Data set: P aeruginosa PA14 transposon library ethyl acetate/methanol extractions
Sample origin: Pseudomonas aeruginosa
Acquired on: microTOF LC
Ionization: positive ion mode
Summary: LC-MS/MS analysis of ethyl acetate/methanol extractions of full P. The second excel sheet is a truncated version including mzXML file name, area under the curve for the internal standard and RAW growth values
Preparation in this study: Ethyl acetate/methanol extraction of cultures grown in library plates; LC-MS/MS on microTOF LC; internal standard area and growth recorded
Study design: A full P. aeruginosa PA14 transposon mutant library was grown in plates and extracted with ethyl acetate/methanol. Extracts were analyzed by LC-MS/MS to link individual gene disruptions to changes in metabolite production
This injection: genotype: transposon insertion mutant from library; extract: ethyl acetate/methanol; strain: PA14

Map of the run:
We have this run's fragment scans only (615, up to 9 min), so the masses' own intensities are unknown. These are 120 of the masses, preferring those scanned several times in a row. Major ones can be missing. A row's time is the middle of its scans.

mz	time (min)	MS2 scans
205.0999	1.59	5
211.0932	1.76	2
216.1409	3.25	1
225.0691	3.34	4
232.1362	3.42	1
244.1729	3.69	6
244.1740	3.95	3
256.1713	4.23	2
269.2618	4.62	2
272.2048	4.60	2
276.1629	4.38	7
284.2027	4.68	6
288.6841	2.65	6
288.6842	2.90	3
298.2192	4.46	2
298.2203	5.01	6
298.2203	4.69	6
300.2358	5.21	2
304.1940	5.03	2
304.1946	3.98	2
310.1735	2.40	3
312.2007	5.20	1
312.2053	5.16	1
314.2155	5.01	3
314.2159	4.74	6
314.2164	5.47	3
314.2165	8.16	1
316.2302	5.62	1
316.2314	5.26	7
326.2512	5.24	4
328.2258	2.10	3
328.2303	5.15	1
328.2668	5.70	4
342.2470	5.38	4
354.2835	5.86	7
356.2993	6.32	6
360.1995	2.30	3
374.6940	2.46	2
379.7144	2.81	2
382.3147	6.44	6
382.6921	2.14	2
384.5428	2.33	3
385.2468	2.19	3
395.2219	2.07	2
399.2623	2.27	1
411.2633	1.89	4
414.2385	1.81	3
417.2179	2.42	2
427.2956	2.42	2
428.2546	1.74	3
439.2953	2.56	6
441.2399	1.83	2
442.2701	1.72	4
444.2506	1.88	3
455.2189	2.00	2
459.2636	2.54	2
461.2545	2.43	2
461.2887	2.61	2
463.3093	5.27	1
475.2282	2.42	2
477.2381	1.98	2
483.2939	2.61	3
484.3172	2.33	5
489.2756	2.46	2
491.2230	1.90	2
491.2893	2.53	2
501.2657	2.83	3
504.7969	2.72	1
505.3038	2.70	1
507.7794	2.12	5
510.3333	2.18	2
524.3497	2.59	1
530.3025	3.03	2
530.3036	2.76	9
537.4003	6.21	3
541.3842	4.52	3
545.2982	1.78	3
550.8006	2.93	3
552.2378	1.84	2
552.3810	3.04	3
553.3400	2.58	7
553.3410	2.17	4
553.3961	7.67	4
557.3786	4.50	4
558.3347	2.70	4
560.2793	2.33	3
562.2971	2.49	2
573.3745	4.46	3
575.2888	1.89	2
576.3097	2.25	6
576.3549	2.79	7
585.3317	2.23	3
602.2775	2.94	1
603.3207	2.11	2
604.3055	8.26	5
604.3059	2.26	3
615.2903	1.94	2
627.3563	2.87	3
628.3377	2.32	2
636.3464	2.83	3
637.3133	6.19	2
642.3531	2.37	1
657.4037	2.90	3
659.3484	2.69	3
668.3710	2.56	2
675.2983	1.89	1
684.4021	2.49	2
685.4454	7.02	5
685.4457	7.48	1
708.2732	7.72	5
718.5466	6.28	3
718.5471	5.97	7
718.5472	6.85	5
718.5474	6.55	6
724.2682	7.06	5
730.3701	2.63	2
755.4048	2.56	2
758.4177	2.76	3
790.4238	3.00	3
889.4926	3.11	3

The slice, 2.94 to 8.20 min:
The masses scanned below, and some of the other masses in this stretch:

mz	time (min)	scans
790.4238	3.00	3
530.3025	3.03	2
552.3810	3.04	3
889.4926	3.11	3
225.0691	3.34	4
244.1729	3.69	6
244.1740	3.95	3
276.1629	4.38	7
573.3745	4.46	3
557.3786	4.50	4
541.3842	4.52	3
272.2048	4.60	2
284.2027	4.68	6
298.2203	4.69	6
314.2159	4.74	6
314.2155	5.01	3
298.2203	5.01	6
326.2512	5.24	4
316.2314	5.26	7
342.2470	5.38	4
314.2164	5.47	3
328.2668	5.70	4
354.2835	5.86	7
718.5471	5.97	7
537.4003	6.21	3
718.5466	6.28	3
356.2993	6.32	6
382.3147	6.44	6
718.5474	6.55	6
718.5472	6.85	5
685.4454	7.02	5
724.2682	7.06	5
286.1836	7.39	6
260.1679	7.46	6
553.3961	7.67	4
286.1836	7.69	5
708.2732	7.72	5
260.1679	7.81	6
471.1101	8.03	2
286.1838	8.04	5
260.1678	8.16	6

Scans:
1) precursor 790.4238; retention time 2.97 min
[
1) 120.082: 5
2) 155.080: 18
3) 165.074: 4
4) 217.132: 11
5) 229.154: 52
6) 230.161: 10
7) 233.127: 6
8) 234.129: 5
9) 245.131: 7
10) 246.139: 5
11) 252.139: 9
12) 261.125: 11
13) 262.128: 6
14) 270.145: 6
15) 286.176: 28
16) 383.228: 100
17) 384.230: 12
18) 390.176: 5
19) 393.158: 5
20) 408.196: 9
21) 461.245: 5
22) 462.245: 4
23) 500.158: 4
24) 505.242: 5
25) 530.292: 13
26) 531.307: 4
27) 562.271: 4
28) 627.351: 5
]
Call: Tentative composition C41H56N7O9+. A better scan would help confirm this.
Structure candidates for C41H55N7O9 [M+H]+, most likely first: 0.36 CCC(C)C(NC(=O)C1CCCN1C(=O)CNC(=O)C1CCCN1C(=O)C(Cc1ccccc1)NC(=O)C1CCCN1C(=O)C(N)Cc1ccc(O)cc1)C(=O)O; 0.64 not listed
Fragment ions: m/z 120.082 C8H10N+; m/z 217.132 C13H17N2O+; m/z 229.154 C11H21N2O3+; m/z 230.161 C9H20N5O2+

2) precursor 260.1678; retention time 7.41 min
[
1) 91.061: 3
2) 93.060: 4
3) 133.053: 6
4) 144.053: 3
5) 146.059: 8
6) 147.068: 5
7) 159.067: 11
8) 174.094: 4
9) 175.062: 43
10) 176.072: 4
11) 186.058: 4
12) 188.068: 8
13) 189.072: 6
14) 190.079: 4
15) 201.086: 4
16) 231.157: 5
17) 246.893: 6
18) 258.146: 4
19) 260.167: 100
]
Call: Likely calcium adduct ion: CaC15H26N+.

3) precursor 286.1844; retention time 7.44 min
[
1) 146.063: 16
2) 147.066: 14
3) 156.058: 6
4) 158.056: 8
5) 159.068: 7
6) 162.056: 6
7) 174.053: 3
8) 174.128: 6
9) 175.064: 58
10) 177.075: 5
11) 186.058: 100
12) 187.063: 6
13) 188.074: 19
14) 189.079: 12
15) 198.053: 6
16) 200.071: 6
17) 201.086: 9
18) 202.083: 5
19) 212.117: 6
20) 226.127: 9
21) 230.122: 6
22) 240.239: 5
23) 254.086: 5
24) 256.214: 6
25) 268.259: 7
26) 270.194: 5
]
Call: Likely calcium adduct ion: CaC17H28N+.

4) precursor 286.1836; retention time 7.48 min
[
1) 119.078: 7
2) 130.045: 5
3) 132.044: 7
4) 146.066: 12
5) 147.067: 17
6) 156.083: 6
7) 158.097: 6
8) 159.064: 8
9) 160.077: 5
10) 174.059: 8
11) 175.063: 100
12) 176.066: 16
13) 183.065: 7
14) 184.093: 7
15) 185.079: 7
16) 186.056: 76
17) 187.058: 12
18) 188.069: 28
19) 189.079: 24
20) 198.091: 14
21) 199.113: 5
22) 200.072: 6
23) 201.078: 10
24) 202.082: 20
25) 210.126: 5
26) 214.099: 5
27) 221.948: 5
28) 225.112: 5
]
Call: Tentative composition C18H24NO2+. A better scan would help confirm this.
Structure candidates for C18H23NO2 [M+H]+, most likely first: 0.20 1-hydroxy-2-(non-1-en-1-yl)quinolin-4-one, CCCCCCCC=Cc1cc(=O)c2ccccc2n1O; 0.04 CCCCCCCC=Cc1[nH]c2ccccc2c(=O)c1O (in silico); 0.76 not listed
Fragment ions: m/z 132.044 C8H6NO+ loss of C10H18O; m/z 158.097 C11H12N+ loss of C7H12O2; m/z 160.077 C10H10NO+ loss of C8H14O; m/z 186.056 C11H8NO2+ loss of C7H16; m/z 188.069 C11H10NO2+ loss of C7H14; m/z 198.091 C13H12NO+ loss of C5H12O; m/z 199.113 C14H15O+ loss of C4H9NO; m/z 200.072 C12H10NO2+ loss of C6H14; m/z 210.126 C15H16N+ loss of C3H8O2

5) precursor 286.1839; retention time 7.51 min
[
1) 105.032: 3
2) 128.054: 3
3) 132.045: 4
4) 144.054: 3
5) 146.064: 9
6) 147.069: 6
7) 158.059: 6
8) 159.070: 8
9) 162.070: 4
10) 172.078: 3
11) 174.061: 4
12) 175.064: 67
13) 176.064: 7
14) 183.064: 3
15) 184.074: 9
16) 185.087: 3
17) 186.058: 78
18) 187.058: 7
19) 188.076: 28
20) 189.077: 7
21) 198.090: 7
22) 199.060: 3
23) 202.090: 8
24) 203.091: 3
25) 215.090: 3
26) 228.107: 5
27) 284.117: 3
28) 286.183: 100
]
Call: Likely calcium adduct ion: CaC14H30O3+.

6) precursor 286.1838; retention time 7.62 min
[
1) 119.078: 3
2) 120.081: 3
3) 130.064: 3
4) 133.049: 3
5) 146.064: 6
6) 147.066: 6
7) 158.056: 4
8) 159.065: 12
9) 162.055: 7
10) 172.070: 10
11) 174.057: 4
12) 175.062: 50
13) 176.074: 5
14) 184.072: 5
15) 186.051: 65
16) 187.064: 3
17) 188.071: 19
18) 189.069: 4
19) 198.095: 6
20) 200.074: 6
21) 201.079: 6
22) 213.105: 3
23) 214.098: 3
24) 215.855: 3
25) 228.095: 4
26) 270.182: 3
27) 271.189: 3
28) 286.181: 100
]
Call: Tentative composition C18H24NO2+. A better scan would help confirm this.

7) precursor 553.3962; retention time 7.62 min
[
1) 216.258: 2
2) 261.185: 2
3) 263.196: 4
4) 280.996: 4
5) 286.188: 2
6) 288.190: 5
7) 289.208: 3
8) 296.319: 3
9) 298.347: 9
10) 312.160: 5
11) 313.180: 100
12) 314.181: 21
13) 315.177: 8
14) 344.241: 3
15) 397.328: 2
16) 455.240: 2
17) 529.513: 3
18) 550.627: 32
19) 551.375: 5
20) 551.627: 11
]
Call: Tentative composition C30H58NaO5S+. A better scan would help confirm this.
Structure candidates for C30H58O5S [M+Na]+, most likely first: 0.20 Didodecyl 3,3'-sulphinylbispropionate, CCCCCCCCCCCCOC(=O)CC[S+]([O-])CCC(=O)OCCCCCCCCCCCC; 0.80 not listed
Fragment ions: m/z 263.196 C15H28NaO2+

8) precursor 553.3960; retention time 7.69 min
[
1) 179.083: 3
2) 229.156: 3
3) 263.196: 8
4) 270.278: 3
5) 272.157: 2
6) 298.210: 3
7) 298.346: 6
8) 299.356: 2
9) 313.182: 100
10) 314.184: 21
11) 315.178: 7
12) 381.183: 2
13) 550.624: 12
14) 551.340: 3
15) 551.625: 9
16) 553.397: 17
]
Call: Tentative composition C30H58NaO5S+. A better scan would help confirm this.
Structure candidates for C30H58O5S [M+Na]+, most likely first: 0.24 Didodecyl 3,3'-sulphinylbispropionate, CCCCCCCCCCCCOC(=O)CC[S+]([O-])CCC(=O)OCCCCCCCCCCCC; 0.76 not listed
Fragment ions: m/z 263.196 C15H28NaO2+

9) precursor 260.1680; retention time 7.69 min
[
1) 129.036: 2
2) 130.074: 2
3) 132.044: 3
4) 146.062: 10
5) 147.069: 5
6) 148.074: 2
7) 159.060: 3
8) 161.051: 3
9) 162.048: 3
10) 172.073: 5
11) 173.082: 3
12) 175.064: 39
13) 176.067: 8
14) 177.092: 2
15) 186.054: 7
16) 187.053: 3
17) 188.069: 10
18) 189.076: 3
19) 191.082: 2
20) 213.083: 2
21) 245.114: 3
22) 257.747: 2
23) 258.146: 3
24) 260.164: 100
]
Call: C16H22NO2+; most likely C16H21NO2 as [M+H]+. No structure assigned.
Structure candidates for C16H21NO2 [M+H]+, most likely first: 0.24 2-heptyl-3-hydroxy-4(1H)-Quinolone, CCCCCCCc1nc2ccccc2c(O)c1O; 0.76 not listed
Fragment ions: m/z 132.044 C8H6NO+ loss of C8H16O; m/z 146.062 C9H8NO+ loss of C7H14O; m/z 177.092 C11H13O2+ loss of C5H9N; m/z 188.069 C11H10NO2+ loss of C5H12; m/z 260.164 C16H22NO2+ (precursor)

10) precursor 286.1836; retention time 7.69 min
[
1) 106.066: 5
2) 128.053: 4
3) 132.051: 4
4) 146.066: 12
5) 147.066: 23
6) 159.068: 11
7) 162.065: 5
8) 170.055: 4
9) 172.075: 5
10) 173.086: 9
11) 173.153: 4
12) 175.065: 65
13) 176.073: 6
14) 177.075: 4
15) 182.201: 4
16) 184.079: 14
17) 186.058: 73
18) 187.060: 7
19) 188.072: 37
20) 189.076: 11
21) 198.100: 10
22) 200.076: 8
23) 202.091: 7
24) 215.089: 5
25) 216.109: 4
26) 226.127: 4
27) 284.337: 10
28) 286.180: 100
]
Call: Composition C18H24NO2+; not identified further. A better scan would help confirm this. Much of the strong signal is not assigned to this ion.

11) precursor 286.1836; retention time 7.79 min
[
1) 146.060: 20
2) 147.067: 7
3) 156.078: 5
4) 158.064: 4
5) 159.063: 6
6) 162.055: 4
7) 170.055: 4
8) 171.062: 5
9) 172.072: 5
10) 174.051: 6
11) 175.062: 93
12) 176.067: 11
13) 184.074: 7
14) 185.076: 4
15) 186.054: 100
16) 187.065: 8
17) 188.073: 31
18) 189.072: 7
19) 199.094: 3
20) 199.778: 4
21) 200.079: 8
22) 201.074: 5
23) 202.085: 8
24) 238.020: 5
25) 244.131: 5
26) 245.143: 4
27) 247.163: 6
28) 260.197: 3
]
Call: Likely calcium adduct ion: CaC15H29NNa+.

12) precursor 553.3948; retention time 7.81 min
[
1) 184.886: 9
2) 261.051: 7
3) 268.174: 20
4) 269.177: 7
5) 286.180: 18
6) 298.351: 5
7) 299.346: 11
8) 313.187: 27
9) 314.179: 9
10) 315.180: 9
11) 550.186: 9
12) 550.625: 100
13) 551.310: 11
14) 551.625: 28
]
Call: Tentative composition C30H58NaO5S+. Much of the strong signal is not assigned to this ion.

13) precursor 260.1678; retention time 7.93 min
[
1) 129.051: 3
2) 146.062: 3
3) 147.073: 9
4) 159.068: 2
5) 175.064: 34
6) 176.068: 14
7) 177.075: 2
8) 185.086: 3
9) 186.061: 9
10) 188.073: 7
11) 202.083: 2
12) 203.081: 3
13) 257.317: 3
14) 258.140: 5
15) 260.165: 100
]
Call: [M+H]+ of C16H21NO2; best candidate, uncertain: 2-heptyl-3-hydroxy-4(1H)-Quinolone, CCCCCCCc1nc2ccccc2c(O)c1O.

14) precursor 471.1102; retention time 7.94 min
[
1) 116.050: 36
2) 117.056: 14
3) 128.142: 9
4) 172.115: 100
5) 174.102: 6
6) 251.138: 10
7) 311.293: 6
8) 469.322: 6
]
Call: Tentative composition C26H16N4NaO4+. Another ion of the same compound would help confirm this.

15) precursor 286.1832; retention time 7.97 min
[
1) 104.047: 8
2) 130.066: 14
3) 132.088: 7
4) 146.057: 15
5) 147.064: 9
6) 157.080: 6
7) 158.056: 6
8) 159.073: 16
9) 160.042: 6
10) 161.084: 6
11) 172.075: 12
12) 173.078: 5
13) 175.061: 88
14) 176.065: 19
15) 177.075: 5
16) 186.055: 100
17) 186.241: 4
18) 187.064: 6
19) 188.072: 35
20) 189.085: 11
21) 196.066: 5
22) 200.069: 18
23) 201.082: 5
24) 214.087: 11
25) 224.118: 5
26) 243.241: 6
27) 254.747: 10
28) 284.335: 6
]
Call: C18H24NO2+; most likely C18H23NO2 as [M+H]+. No structure assigned. Likely class: Quinolines and derivatives.
Structure candidates for C18H23NO2 [M+H]+, most likely first: 0.38 1-hydroxy-2-(non-1-en-1-yl)quinolin-4-one, CCCCCCCC=Cc1cc(=O)c2ccccc2n1O; 0.04 1-hydroxy-2-[(E)-non-2-enyl]quinolin-4-one, CCCCCCC=CCc1cc(=O)c2ccccc2n1O; 0.58 not listed
Fragment ions: m/z 130.066 C9H8N+ loss of C9H16O2; m/z 172.075 C11H10NO+ loss of C7H14O; m/z 186.055 C11H8NO2+ loss of C7H16; m/z 188.072 C11H10NO2+ loss of C7H14; m/z 200.069 C12H10NO2+ loss of C6H14; m/z 214.087 C13H12NO2+ loss of C5H12

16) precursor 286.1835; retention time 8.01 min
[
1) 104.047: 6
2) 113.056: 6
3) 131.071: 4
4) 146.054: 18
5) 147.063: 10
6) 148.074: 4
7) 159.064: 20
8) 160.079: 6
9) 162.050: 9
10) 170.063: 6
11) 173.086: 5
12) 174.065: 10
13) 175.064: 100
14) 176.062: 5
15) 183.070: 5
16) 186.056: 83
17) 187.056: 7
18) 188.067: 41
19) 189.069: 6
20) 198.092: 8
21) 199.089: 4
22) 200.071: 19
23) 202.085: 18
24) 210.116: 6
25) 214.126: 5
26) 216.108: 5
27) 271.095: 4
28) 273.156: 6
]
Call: Tentative composition C18H24NO2+. A better scan would help confirm this.
Structure candidates for C18H23NO2 [M+H]+, most likely first: 0.11 1-hydroxy-2-(non-1-en-1-yl)quinolin-4-one, CCCCCCCC=Cc1cc(=O)c2ccccc2n1O; 0.06 CCCCCCCC=Cc1[nH]c2ccccc2c(=O)c1O (in silico); 0.83 not listed
Fragment ions: m/z 148.074 C9H10NO+ loss of C9H14O; m/z 186.056 C11H8NO2+ loss of C7H16; m/z 198.092 C13H12NO+ loss of C5H12O; m/z 200.071 C12H10NO2+ loss of C6H14; m/z 202.085 C12H12NO2+ loss of C6H12

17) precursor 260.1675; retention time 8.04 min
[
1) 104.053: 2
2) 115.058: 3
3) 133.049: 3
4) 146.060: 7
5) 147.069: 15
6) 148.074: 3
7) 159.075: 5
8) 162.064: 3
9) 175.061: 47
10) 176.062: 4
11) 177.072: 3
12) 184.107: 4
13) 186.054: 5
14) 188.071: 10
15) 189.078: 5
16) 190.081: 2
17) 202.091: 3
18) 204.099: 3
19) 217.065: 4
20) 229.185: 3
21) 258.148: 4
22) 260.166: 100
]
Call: C16H22NO2+; most likely C16H21NO2 as [M+H]+. No structure assigned.
Structure candidates for C16H21NO2 [M+H]+, most likely first: 0.38 2-heptyl-3-hydroxy-4(1H)-Quinolone, CCCCCCCc1nc2ccccc2c(O)c1O; 0.62 not listed
Fragment ions: m/z 146.060 C9H8NO+ loss of C7H14O; m/z 188.071 C11H10NO2+ loss of C5H12; m/z 260.166 C16H22NO2+ (precursor)

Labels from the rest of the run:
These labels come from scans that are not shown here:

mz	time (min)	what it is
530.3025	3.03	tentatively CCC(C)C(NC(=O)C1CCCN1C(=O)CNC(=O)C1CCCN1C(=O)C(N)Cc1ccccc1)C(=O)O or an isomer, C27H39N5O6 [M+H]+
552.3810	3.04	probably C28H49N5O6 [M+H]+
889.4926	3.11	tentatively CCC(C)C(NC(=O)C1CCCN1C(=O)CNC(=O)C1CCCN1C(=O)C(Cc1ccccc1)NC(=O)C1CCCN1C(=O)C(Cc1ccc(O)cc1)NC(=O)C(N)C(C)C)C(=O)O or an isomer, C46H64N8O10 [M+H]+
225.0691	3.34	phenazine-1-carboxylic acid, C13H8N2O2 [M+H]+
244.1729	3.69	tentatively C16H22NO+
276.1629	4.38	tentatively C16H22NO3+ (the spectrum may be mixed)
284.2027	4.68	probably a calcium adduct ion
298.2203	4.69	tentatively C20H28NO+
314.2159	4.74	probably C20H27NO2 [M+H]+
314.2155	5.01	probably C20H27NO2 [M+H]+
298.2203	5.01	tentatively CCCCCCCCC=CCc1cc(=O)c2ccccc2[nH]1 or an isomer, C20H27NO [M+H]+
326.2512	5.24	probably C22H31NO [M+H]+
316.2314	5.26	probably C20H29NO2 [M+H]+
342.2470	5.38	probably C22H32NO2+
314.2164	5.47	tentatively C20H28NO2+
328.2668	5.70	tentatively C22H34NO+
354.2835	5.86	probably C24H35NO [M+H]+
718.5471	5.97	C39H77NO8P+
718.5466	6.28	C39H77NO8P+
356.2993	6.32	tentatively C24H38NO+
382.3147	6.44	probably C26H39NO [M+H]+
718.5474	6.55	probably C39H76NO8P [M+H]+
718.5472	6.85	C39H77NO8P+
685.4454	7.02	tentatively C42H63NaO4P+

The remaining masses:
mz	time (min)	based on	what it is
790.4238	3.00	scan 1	tentatively C41H56N7O9+
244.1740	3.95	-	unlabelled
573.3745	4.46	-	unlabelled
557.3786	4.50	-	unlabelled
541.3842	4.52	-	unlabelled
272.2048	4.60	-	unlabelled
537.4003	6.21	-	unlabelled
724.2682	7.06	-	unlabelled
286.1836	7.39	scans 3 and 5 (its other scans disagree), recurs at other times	probably a calcium adduct ion (perhaps background, or a peak's tail)
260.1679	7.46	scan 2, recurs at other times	probably a calcium adduct ion (perhaps background, or a peak's tail)
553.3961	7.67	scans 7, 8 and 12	tentatively C30H58NaO5S+
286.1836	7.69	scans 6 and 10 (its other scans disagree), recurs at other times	tentatively C18H24NO2+ (perhaps background, or a peak's tail)
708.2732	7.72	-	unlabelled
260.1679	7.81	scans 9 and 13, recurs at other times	tentatively 2-heptyl-3-hydroxy-4(1H)-Quinolone, C16H21NO2 [M+H]+ (perhaps background, or a peak's tail)
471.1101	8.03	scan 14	tentatively C26H16N4NaO4+
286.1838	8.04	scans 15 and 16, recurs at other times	probably C18H23NO2 [M+H]+ (perhaps background, or a peak's tail)
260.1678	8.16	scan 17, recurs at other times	probably C16H21NO2 [M+H]+ (perhaps background, or a peak's tail)